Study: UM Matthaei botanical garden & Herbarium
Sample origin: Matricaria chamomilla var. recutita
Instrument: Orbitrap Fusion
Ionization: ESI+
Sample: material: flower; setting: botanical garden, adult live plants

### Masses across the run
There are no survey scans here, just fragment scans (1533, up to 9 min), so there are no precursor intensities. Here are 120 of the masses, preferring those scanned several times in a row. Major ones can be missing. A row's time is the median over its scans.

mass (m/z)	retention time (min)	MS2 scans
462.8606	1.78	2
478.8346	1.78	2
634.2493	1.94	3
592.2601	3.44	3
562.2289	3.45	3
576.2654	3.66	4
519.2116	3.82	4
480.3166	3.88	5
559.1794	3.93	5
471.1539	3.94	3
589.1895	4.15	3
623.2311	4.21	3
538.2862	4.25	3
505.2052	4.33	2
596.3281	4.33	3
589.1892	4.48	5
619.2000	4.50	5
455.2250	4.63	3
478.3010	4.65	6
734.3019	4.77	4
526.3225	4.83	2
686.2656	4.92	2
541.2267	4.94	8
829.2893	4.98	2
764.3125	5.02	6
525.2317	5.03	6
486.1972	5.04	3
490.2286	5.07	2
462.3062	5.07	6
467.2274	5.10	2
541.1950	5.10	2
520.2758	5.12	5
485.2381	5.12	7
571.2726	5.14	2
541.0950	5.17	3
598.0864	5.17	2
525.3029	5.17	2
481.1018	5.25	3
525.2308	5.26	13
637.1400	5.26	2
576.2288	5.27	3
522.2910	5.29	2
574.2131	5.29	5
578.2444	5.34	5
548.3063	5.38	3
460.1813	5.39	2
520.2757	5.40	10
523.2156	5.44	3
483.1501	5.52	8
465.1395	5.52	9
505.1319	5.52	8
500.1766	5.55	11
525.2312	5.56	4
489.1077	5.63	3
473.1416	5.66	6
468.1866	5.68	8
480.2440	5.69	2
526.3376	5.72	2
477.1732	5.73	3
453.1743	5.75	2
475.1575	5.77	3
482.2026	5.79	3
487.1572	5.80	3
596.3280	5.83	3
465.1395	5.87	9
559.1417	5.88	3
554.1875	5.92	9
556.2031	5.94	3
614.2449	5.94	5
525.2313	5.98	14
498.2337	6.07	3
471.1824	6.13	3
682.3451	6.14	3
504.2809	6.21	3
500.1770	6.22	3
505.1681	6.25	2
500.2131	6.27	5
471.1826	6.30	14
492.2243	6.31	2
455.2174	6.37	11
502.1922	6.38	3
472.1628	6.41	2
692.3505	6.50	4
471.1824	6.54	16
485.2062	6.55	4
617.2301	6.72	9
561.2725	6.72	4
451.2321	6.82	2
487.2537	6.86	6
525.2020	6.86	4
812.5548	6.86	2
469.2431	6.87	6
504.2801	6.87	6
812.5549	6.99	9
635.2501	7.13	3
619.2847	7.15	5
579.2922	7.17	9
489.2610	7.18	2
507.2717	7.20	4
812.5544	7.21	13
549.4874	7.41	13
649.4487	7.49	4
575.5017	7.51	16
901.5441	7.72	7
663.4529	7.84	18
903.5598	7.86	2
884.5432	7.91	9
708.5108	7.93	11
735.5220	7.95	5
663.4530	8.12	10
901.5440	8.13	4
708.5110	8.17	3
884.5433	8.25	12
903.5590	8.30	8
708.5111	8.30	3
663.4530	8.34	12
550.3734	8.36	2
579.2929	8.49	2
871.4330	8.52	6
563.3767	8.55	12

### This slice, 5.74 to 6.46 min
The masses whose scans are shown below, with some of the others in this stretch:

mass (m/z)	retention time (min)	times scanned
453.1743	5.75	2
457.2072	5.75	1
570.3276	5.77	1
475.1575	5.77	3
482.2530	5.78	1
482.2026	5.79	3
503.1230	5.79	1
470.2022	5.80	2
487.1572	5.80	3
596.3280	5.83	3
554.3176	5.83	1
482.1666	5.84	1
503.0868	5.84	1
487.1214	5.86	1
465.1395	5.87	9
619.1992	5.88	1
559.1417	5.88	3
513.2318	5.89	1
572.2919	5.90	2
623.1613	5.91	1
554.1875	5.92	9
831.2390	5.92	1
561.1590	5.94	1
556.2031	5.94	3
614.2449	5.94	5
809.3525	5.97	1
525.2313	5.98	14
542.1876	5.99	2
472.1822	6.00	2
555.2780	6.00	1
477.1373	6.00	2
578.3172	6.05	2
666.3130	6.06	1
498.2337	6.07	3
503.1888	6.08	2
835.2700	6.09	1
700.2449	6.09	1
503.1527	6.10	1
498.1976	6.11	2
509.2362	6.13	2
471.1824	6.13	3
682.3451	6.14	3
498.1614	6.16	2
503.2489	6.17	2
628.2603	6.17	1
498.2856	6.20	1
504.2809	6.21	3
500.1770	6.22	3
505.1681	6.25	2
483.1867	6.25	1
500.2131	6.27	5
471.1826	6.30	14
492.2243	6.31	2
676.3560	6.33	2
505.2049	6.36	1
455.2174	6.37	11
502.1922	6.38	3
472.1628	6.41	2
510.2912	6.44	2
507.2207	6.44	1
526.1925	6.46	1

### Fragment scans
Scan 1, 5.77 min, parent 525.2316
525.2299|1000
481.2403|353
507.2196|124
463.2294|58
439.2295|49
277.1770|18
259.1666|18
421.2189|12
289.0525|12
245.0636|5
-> C24H38NaO11+; most likely C24H38O11 as [M+Na]+. No structure assigned. Confidence 0.95.
Peaks:
525.2299 precursor
507.2196 C24H36NaO10+ (H2O lost)
481.2403 C23H38NaO9+ (CO2 lost)
463.2294 C23H36NaO8+ (CH2O3 lost)
439.2295 C21H36NaO8+ (C3H2O3 lost)
277.1770 C15H26NaO3+
259.1666 C15H24NaO2+

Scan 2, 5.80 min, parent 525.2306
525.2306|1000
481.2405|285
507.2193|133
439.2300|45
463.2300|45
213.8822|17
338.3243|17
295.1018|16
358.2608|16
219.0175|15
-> C24H38NaO11+; most likely C24H38O11 as [M+Na]+. No structure assigned. Confidence 0.87.
Peaks:
525.2306 precursor
507.2193 C24H36NaO10+ (H2O lost)
481.2405 C23H38NaO9+ (CO2 lost)
463.2300 C23H36NaO8+ (CH2O3 lost)
439.2300 C21H36NaO8+ (C3H2O3 lost)

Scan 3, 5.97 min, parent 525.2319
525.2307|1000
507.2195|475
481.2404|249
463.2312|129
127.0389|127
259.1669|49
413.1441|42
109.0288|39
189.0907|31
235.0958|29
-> C24H38NaO11+; most likely C24H38O11 as [M+Na]+. No structure assigned. Confidence 0.88.
Peaks:
525.2307 precursor
507.2195 C24H36NaO10+ (H2O lost)
481.2404 C23H38NaO9+ (CO2 lost)
463.2312 C23H36NaO8+ (CH2O3 lost)
259.1669 C15H24NaO2+
235.0958 C13H15O4+
189.0907 C12H13O2+
127.0389 C6H7O3+
109.0288 C6H5O2+

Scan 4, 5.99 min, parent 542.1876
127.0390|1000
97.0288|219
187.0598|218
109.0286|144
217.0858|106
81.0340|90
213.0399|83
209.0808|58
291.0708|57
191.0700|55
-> C24H32NO13+; most likely C24H28O13 as [M+NH4]+. No structure assigned. Confidence 0.98.
Peaks:
291.0708 C11H15O9+
217.0858 C13H13O3+
213.0399 C9H9O6+
209.0808 C11H13O4+
191.0700 C11H11O3+
187.0598 C8H11O5+
127.0390 C6H7O3+
109.0286 C6H5O2+
97.0288 C5H5O2+
81.0340 C5H5O+

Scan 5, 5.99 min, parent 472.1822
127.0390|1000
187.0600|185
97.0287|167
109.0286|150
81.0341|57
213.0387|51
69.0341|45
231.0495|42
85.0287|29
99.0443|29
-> Tentative composition C21H30NO11+. Confidence 0.80.
Peaks:
231.0495 C9H11O7+
213.0387 C9H9O6+
187.0600 C8H11O5+
127.0390 C6H7O3+
109.0286 C6H5O2+
97.0287 C5H5O2+
81.0341 C5H5O+
69.0341 C4H5O+

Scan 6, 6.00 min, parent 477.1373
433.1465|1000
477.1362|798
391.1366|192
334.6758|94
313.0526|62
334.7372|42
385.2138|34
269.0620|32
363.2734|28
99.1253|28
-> Tentative composition C21H26NaO11+. This scan alone may not settle the call. Confidence 0.89.
Peaks:
477.1362 precursor
433.1465 C20H26NaO9+ (CO2 lost)
391.1366 C18H24NaO8+ (C3H2O3 lost)
313.0526 C11H14NaO9+ (C10H12O2 lost)

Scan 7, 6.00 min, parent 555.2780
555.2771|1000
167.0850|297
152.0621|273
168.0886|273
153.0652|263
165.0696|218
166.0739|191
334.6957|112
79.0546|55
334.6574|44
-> Composition C26H44NaO11+; not identified further. This scan alone may not settle the call.

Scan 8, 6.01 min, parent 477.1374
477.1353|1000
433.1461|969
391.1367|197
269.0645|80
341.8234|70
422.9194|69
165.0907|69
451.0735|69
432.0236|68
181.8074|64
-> Tentative composition C21H26NaO11+. This scan alone may not settle the call. Confidence 0.89.
Peaks:
477.1353 precursor
433.1461 C20H26NaO9+ (CO2 lost)
391.1367 C18H24NaO8+ (C3H2O3 lost)
165.0907 C10H13O2+

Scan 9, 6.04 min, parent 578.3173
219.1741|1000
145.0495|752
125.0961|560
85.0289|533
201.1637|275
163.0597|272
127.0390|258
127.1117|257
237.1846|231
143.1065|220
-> C27H48NO12+; most likely C27H44O12 as [M+NH4]+. No structure assigned. Confidence 1.00.
Peaks:
237.1846 C15H25O2+
219.1741 C15H23O+
201.1637 C15H21+
163.0597 C6H11O5+
145.0495 C6H9O4+
143.1065 C8H15O2+
127.1117 C8H15O+
127.0390 C6H7O3+
125.0961 C8H13O+
85.0289 C4H5O2+

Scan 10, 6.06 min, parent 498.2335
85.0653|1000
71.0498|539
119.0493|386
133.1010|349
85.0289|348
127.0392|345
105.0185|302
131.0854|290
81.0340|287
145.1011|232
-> C24H36NO10+; most likely C24H32O10 as [M+NH4]+. No structure assigned. Confidence 0.89.
Peaks:
145.1011 C11H13+
133.1010 C10H13+
131.0854 C10H11+
127.0392 C6H7O3+
119.0493 C8H7O+
105.0185 C3H5O4+
85.0653 C5H9O+
85.0289 C4H5O2+
81.0340 C5H5O+
71.0498 C4H7O+

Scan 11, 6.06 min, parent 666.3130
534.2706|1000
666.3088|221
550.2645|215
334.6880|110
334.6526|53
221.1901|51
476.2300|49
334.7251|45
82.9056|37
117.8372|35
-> Precursor loses C5H8O4 to 534.2706. Candidate ion formulas, none certain: C33H48NO13+, score 0.30.

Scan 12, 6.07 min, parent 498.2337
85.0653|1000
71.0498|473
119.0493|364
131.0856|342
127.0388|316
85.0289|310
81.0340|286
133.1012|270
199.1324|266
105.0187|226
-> C24H36NO10+; most likely C24H32O10 as [M+NH4]+. No structure assigned. Confidence 0.89.
Peaks:
199.1324 C11H19O3+
133.1012 C10H13+
131.0856 C10H11+
127.0388 C6H7O3+
119.0493 C8H7O+
105.0187 C3H5O4+
85.0653 C5H9O+
85.0289 C4H5O2+
81.0340 C5H5O+
71.0498 C4H7O+

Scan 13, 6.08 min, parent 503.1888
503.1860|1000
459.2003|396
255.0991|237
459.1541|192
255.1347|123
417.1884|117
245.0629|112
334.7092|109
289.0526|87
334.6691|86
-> Comes out with scan 10, and the two masses fit one molecule, C24H32O10, as [M+NH4]+ there and [M+Na]+ here. Going by this scan only: Precursor loses CO2 to 459.2003, C3H2O3 to 417.1884.

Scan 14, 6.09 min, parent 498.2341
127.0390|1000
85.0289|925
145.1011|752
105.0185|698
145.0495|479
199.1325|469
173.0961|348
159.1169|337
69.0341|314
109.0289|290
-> Tentative composition C24H36NO10+. Confidence 0.80.
Peaks:
199.1325 C11H19O3+
173.0961 C12H13O+
159.1169 C12H15+
145.1011 C11H13+
145.0495 C6H9O4+
127.0390 C6H7O3+
109.0289 C6H5O2+
105.0185 C3H5O4+
85.0289 C4H5O2+
69.0341 C4H5O+

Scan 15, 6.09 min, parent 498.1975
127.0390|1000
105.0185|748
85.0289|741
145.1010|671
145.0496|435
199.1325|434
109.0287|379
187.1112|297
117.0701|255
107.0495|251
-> Tentative composition C23H32NO11+. Confidence 0.82.
Peaks:
199.1325 C11H19O3+
187.1112 C13H15O+
145.1010 C11H13+
145.0496 C6H9O4+
127.0390 C6H7O3+
117.0701 C9H9+
109.0287 C6H5O2+
107.0495 C7H7O+
105.0185 C3H5O4+
85.0289 C4H5O2+

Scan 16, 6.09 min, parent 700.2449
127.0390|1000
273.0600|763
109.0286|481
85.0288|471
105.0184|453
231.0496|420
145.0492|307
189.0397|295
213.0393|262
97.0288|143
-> C31H42NO17+; most likely C31H38O17 as [M+NH4]+. No structure assigned. Confidence 0.81.
Peaks:
273.0600 C11H13O8+
231.0496 C9H11O7+
213.0393 C9H9O6+
189.0397 C7H9O6+
145.0492 C6H9O4+
127.0390 C6H7O3+
109.0286 C6H5O2+
105.0184 C3H5O4+
97.0288 C5H5O2+
85.0288 C4H5O2+

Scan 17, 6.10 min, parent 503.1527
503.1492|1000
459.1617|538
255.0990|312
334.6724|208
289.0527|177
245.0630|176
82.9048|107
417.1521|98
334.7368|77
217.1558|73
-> Precursor loses CO2 to 459.1617, C3H2O3 to 417.1521.

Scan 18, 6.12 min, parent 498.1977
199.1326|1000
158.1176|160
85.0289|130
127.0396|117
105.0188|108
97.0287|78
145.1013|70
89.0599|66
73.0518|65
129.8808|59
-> Tentative composition C23H32NO11+. This scan alone may not settle the call. Confidence 0.80.
Peaks:
199.1326 C11H19O3+
158.1176 C8H16NO2+
145.1013 C11H13+
127.0396 C6H7O3+
105.0188 C3H5O4+
97.0287 C5H5O2+
89.0599 C4H9O2+
85.0289 C4H5O2+

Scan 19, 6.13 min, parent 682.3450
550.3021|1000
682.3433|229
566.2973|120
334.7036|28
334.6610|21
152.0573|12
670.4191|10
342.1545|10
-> Precursor loses C5H8O4 to 550.3021. Candidate ion formulas, none certain: C34H52NO13+, score 0.18.

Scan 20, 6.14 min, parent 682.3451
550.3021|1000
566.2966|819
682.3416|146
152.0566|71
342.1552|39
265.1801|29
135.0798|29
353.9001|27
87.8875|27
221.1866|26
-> Tentative composition C32H53NNaO13+. Another ion of the same compound would help confirm this. Confidence 0.56.

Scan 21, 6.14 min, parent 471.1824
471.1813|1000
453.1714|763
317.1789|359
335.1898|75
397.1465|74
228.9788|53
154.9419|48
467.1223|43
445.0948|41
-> Precursor loses H2O to 453.1714. Candidate ion formulas, none certain: C22H38ClKO4P+, score 0.11.

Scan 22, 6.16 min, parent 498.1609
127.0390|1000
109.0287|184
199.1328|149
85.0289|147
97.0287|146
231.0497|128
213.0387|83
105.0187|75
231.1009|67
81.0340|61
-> C22H28NO12+; most likely C22H24O12 as [M+NH4]+. No structure assigned. Confidence 0.96.
Peaks:
231.1009 C14H15O3+
231.0497 C9H11O7+
213.0387 C9H9O6+
199.1328 C11H19O3+
127.0390 C6H7O3+
109.0287 C6H5O2+
105.0187 C3H5O4+
97.0287 C5H5O2+
85.0289 C4H5O2+
81.0340 C5H5O+

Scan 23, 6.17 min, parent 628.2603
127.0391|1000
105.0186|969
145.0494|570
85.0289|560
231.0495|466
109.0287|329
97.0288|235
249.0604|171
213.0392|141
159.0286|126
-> C29H42NO14+; most likely C29H38O14 as [M+NH4]+. No structure assigned. Confidence 0.86.
Peaks:
249.0604 C9H13O8+
231.0495 C9H11O7+
213.0392 C9H9O6+
159.0286 C6H7O5+
145.0494 C6H9O4+
127.0391 C6H7O3+
109.0287 C6H5O2+
105.0186 C3H5O4+
97.0288 C5H5O2+
85.0289 C4H5O2+

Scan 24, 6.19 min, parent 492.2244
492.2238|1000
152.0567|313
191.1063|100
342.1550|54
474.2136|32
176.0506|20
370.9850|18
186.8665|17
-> C26H30N5O5+; most likely C26H29N5O5 as [M+H]+. No structure assigned. Confidence 0.84. Likely class: Imidazopyrimidines.
Peaks:
492.2238 precursor
474.2136 C26H28N5O4+ (H2O lost)
342.1550 C17H20N5O3+ (C9H10O2 lost)
191.1063 C12H15O2+
152.0567 C5H6N5O+

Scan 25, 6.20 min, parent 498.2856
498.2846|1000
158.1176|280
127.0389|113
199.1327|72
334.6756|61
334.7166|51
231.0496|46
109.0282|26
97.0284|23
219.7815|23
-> Candidate ion formulas, none certain: C24H45NNaO6S+, score 0.28.

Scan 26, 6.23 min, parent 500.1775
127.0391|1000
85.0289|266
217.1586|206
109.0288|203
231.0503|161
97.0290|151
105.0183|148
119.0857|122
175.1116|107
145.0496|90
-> C22H30NO12+; most likely C22H26O12 as [M+NH4]+. No structure assigned. Confidence 0.93.
Peaks:
231.0503 C9H11O7+
217.1586 C15H21O+
175.1116 C12H15O+
145.0496 C6H9O4+
127.0391 C6H7O3+
119.0857 C9H11+
109.0288 C6H5O2+
105.0183 C3H5O4+
97.0290 C5H5O2+
85.0289 C4H5O2+

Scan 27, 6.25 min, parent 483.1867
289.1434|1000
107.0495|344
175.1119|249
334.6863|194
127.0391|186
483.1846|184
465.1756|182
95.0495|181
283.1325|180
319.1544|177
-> C23H31O11+; most likely C23H30O11 as [M+H]+. No structure assigned. Another ion of the same compound would help confirm this. Confidence 0.88.
Peaks:
483.1846 precursor
465.1756 C23H29O10+ (H2O lost)
319.1544 C18H23O5+ (C5H8O6 lost)
289.1434 C17H21O4+ (C6H10O7 lost)
283.1325 C18H19O3+
175.1119 C12H15O+
127.0391 C6H7O3+
107.0495 C7H7O+
95.0495 C6H7O+

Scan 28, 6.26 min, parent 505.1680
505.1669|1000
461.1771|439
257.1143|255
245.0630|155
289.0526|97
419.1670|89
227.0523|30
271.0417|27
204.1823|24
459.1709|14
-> Appears at about the same time as scan 27, and together they fit one molecule, C23H30O11, as [M+H]+ there and [M+Na]+ here. The ion is then C23H30NaO11+.
Peaks:
505.1669 precursor
461.1771 C22H30NaO9+ (CO2 lost)
419.1670 C20H28NaO8+ (C3H2O3 lost)
289.0526 C9H14NaO9+
271.0417 C9H12NaO8+
257.1143 C14H18NaO3+
245.0630 C8H14NaO7+
227.0523 C8H12NaO6+

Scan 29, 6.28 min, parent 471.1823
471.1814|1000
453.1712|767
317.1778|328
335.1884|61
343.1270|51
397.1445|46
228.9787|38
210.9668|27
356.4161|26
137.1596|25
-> [M+Na]+ of C20H32O11; best candidate, uncertain: CC(O)CC(=O)OC(C)CC(=O)OC(C)CC(=O)OC(C)CC(=O)OC(C)CC(=O)O. Confidence 0.67. Likely class: Carboxylic acids and derivatives. This scan alone may not settle the call.
Peaks:
471.1814 precursor
453.1712 C20H30NaO10+ (H2O lost)
Possible structures for C20H32O11 [M+Na]+ (probability):
CC(O)CC(=O)OC(C)CC(=O)OC(C)CC(=O)OC(C)CC(=O)OC(C)CC(=O)O (67%)
something else (33%)

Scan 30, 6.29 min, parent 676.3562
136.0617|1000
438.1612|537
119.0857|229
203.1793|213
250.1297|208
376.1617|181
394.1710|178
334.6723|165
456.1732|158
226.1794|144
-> By mass alone: 119.0857 C9H11+.

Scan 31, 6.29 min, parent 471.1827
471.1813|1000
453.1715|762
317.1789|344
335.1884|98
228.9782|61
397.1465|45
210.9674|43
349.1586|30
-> [M+Na]+ of C20H32O11; best candidate, uncertain: CC(O)CC(=O)OC(C)CC(=O)OC(C)CC(=O)OC(C)CC(=O)OC(C)CC(=O)O. Confidence 0.68. Likely class: Carboxylic acids and derivatives. This scan alone may not settle the call.
Peaks:
471.1813 precursor
453.1715 C20H30NaO10+ (H2O lost)
397.1465 C17H26NaO9+ (C3H6O2 lost)
Possible structures for C20H32O11 [M+Na]+ (probability):
CC(O)CC(=O)OC(C)CC(=O)OC(C)CC(=O)OC(C)CC(=O)OC(C)CC(=O)O (68%)
something else (32%)

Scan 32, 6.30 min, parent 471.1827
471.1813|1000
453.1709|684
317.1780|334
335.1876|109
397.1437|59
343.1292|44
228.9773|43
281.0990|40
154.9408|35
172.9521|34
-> Tentative composition C20H32NaO11+. This scan alone may not settle the call.

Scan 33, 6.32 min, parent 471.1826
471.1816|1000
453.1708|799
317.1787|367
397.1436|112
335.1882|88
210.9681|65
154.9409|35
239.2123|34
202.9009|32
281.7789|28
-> Tentative composition C20H32NaO11+. This scan alone may not settle the call.

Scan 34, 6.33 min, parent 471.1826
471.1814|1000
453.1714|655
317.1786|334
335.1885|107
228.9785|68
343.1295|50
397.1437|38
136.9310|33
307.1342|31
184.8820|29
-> [M+Na]+ of C20H32O11; best candidate, uncertain: CC(O)CC(=O)OC(C)CC(=O)OC(C)CC(=O)OC(C)CC(=O)OC(C)CC(=O)O. Confidence 0.67. Likely class: Carboxylic acids and derivatives. This scan alone may not settle the call.
Peaks:
471.1814 precursor
453.1714 C20H30NaO10+ (H2O lost)
Possible structures for C20H32O11 [M+Na]+ (probability):
CC(O)CC(=O)OC(C)CC(=O)OC(C)CC(=O)OC(C)CC(=O)OC(C)CC(=O)O (67%)
something else (33%)

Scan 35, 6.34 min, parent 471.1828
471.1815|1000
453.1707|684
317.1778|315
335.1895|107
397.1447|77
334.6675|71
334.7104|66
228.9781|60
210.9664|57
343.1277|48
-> Tentative composition C20H32NaO11+. This scan alone may not settle the call.

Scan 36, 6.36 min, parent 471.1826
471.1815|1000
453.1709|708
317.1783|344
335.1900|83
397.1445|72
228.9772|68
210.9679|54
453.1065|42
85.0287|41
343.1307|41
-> Tentative composition C20H32NaO11+. This scan alone may not settle the call.

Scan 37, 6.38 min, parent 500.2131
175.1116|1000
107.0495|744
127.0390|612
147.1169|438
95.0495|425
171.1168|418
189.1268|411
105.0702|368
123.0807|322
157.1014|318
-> C23H34NO11+; most likely C23H30O11 as [M+NH4]+. No structure assigned. Confidence 0.97.
Peaks:
189.1268 C13H17O+
175.1116 C12H15O+
171.1168 C13H15+
157.1014 C12H13+
147.1169 C11H15+
127.0390 C6H7O3+
123.0807 C8H11O+
107.0495 C7H7O+
105.0702 C8H9+
95.0495 C6H7O+

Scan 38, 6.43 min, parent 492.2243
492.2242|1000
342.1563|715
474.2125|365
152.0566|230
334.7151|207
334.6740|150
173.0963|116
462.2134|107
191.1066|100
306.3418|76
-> Precursor loses H2O to 474.2125, CH2O to 462.2134. Candidate ion formulas, none certain: C26H38NO4S2+, score 0.09.

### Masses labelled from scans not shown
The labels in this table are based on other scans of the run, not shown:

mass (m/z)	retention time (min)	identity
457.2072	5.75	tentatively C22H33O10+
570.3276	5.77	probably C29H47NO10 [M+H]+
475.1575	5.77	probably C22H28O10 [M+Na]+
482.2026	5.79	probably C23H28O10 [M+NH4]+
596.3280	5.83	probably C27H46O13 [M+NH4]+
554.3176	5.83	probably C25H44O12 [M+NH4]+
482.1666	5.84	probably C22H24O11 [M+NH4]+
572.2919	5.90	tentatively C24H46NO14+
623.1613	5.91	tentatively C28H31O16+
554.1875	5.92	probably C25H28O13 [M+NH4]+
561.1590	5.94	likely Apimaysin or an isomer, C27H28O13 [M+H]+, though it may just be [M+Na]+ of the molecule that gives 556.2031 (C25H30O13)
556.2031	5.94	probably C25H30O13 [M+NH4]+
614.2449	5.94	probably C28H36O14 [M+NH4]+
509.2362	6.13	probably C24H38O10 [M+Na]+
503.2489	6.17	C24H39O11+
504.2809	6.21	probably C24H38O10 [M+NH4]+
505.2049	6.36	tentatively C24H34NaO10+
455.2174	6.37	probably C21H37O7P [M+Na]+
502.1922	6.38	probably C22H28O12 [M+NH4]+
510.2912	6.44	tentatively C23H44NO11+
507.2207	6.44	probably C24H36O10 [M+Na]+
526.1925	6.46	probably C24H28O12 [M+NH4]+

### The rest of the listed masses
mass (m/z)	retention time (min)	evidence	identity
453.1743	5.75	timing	probably [M+H]+ of the molecule that gives 475.1575 (C22H28O10)
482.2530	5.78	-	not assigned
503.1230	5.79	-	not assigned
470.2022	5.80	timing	probably [M+NH4]+ of the molecule that gives 475.1575 (C22H28O10)
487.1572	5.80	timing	probably [M+Na]+ of the molecule that gives 482.2026 (C23H28O10)
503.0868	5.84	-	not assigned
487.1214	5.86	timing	probably [M+Na]+ of the molecule that gives 482.1666 (C22H24O11)
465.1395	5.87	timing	probably [M+H]+ of the molecule that gives 482.1666 (C22H24O11)
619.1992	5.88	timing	probably [M+Na]+ of the molecule that gives 614.2449 (C28H36O14)
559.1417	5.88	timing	probably [M+Na]+ of the molecule that gives 554.1875 (C25H28O13)
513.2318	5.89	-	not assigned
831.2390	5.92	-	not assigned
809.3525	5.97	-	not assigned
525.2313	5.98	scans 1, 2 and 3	probably C24H38O11 [M+Na]+
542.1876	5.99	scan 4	probably C24H28O13 [M+NH4]+
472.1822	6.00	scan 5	tentatively C21H30NO11+
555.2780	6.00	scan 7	probably C26H44NaO11+
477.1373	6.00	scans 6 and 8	tentatively C21H26NaO11+
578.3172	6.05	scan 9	probably C27H44O12 [M+NH4]+
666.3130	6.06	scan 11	not assigned
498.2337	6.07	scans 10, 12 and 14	probably C24H32O10 [M+NH4]+
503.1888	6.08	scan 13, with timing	probably [M+Na]+ of the molecule that gives 498.2337 (C24H32O10)
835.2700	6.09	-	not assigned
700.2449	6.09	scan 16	probably C31H38O17 [M+NH4]+
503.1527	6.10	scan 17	not assigned
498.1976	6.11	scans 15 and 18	tentatively C23H32NO11+
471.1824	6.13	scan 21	not assigned
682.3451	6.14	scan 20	tentatively C32H53NNaO13+
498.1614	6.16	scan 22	probably C22H24O12 [M+NH4]+
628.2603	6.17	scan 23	probably C29H38O14 [M+NH4]+
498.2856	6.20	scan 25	not assigned
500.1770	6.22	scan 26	probably C22H26O12 [M+NH4]+
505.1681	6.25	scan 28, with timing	probably [M+Na]+ of the molecule that gives 483.1867 (C23H30O11)
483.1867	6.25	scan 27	probably C23H30O11 [M+H]+
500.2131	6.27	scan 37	probably C23H30O11 [M+NH4]+
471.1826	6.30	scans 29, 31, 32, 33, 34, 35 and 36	tentatively CC(O)CC(=O)OC(C)CC(=O)OC(C)CC(=O)OC(C)CC(=O)OC(C)CC(=O)O, C20H32O11 [M+Na]+
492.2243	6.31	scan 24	probably C26H29N5O5 [M+H]+
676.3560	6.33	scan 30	not assigned
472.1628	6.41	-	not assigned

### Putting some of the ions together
- At 5.77 min, 3 masses probably come from one molecule, C22H28O10: 475.1575 [M+Na]+, 453.1743 [M+H]+ and 470.2022 [M+NH4]+.
- At 5.79 min, 2 masses probably come from one molecule, C23H28O10: 482.2026 [M+NH4]+ and 487.1572 [M+Na]+.
- At 5.84 min, 3 masses probably come from one molecule, C22H24O11: 482.1666 [M+NH4]+, 465.1395 [M+H]+ and 487.1214 [M+Na]+.
- At 5.92 min, 2 masses probably come from one molecule, C25H28O13: 554.1875 [M+NH4]+ and 559.1417 [M+Na]+.
- At 5.94 min, 2 masses probably come from one molecule, C28H36O14: 614.2449 [M+NH4]+ and 619.1992 [M+Na]+.
- At 6.07 min, 2 masses probably come from one molecule, C24H32O10: 498.2337 [M+NH4]+ and 503.1888 [M+Na]+.
- At 6.25 min, 2 masses probably come from one molecule, C23H30O11: 483.1867 [M+H]+ and 505.1681 [M+Na]+.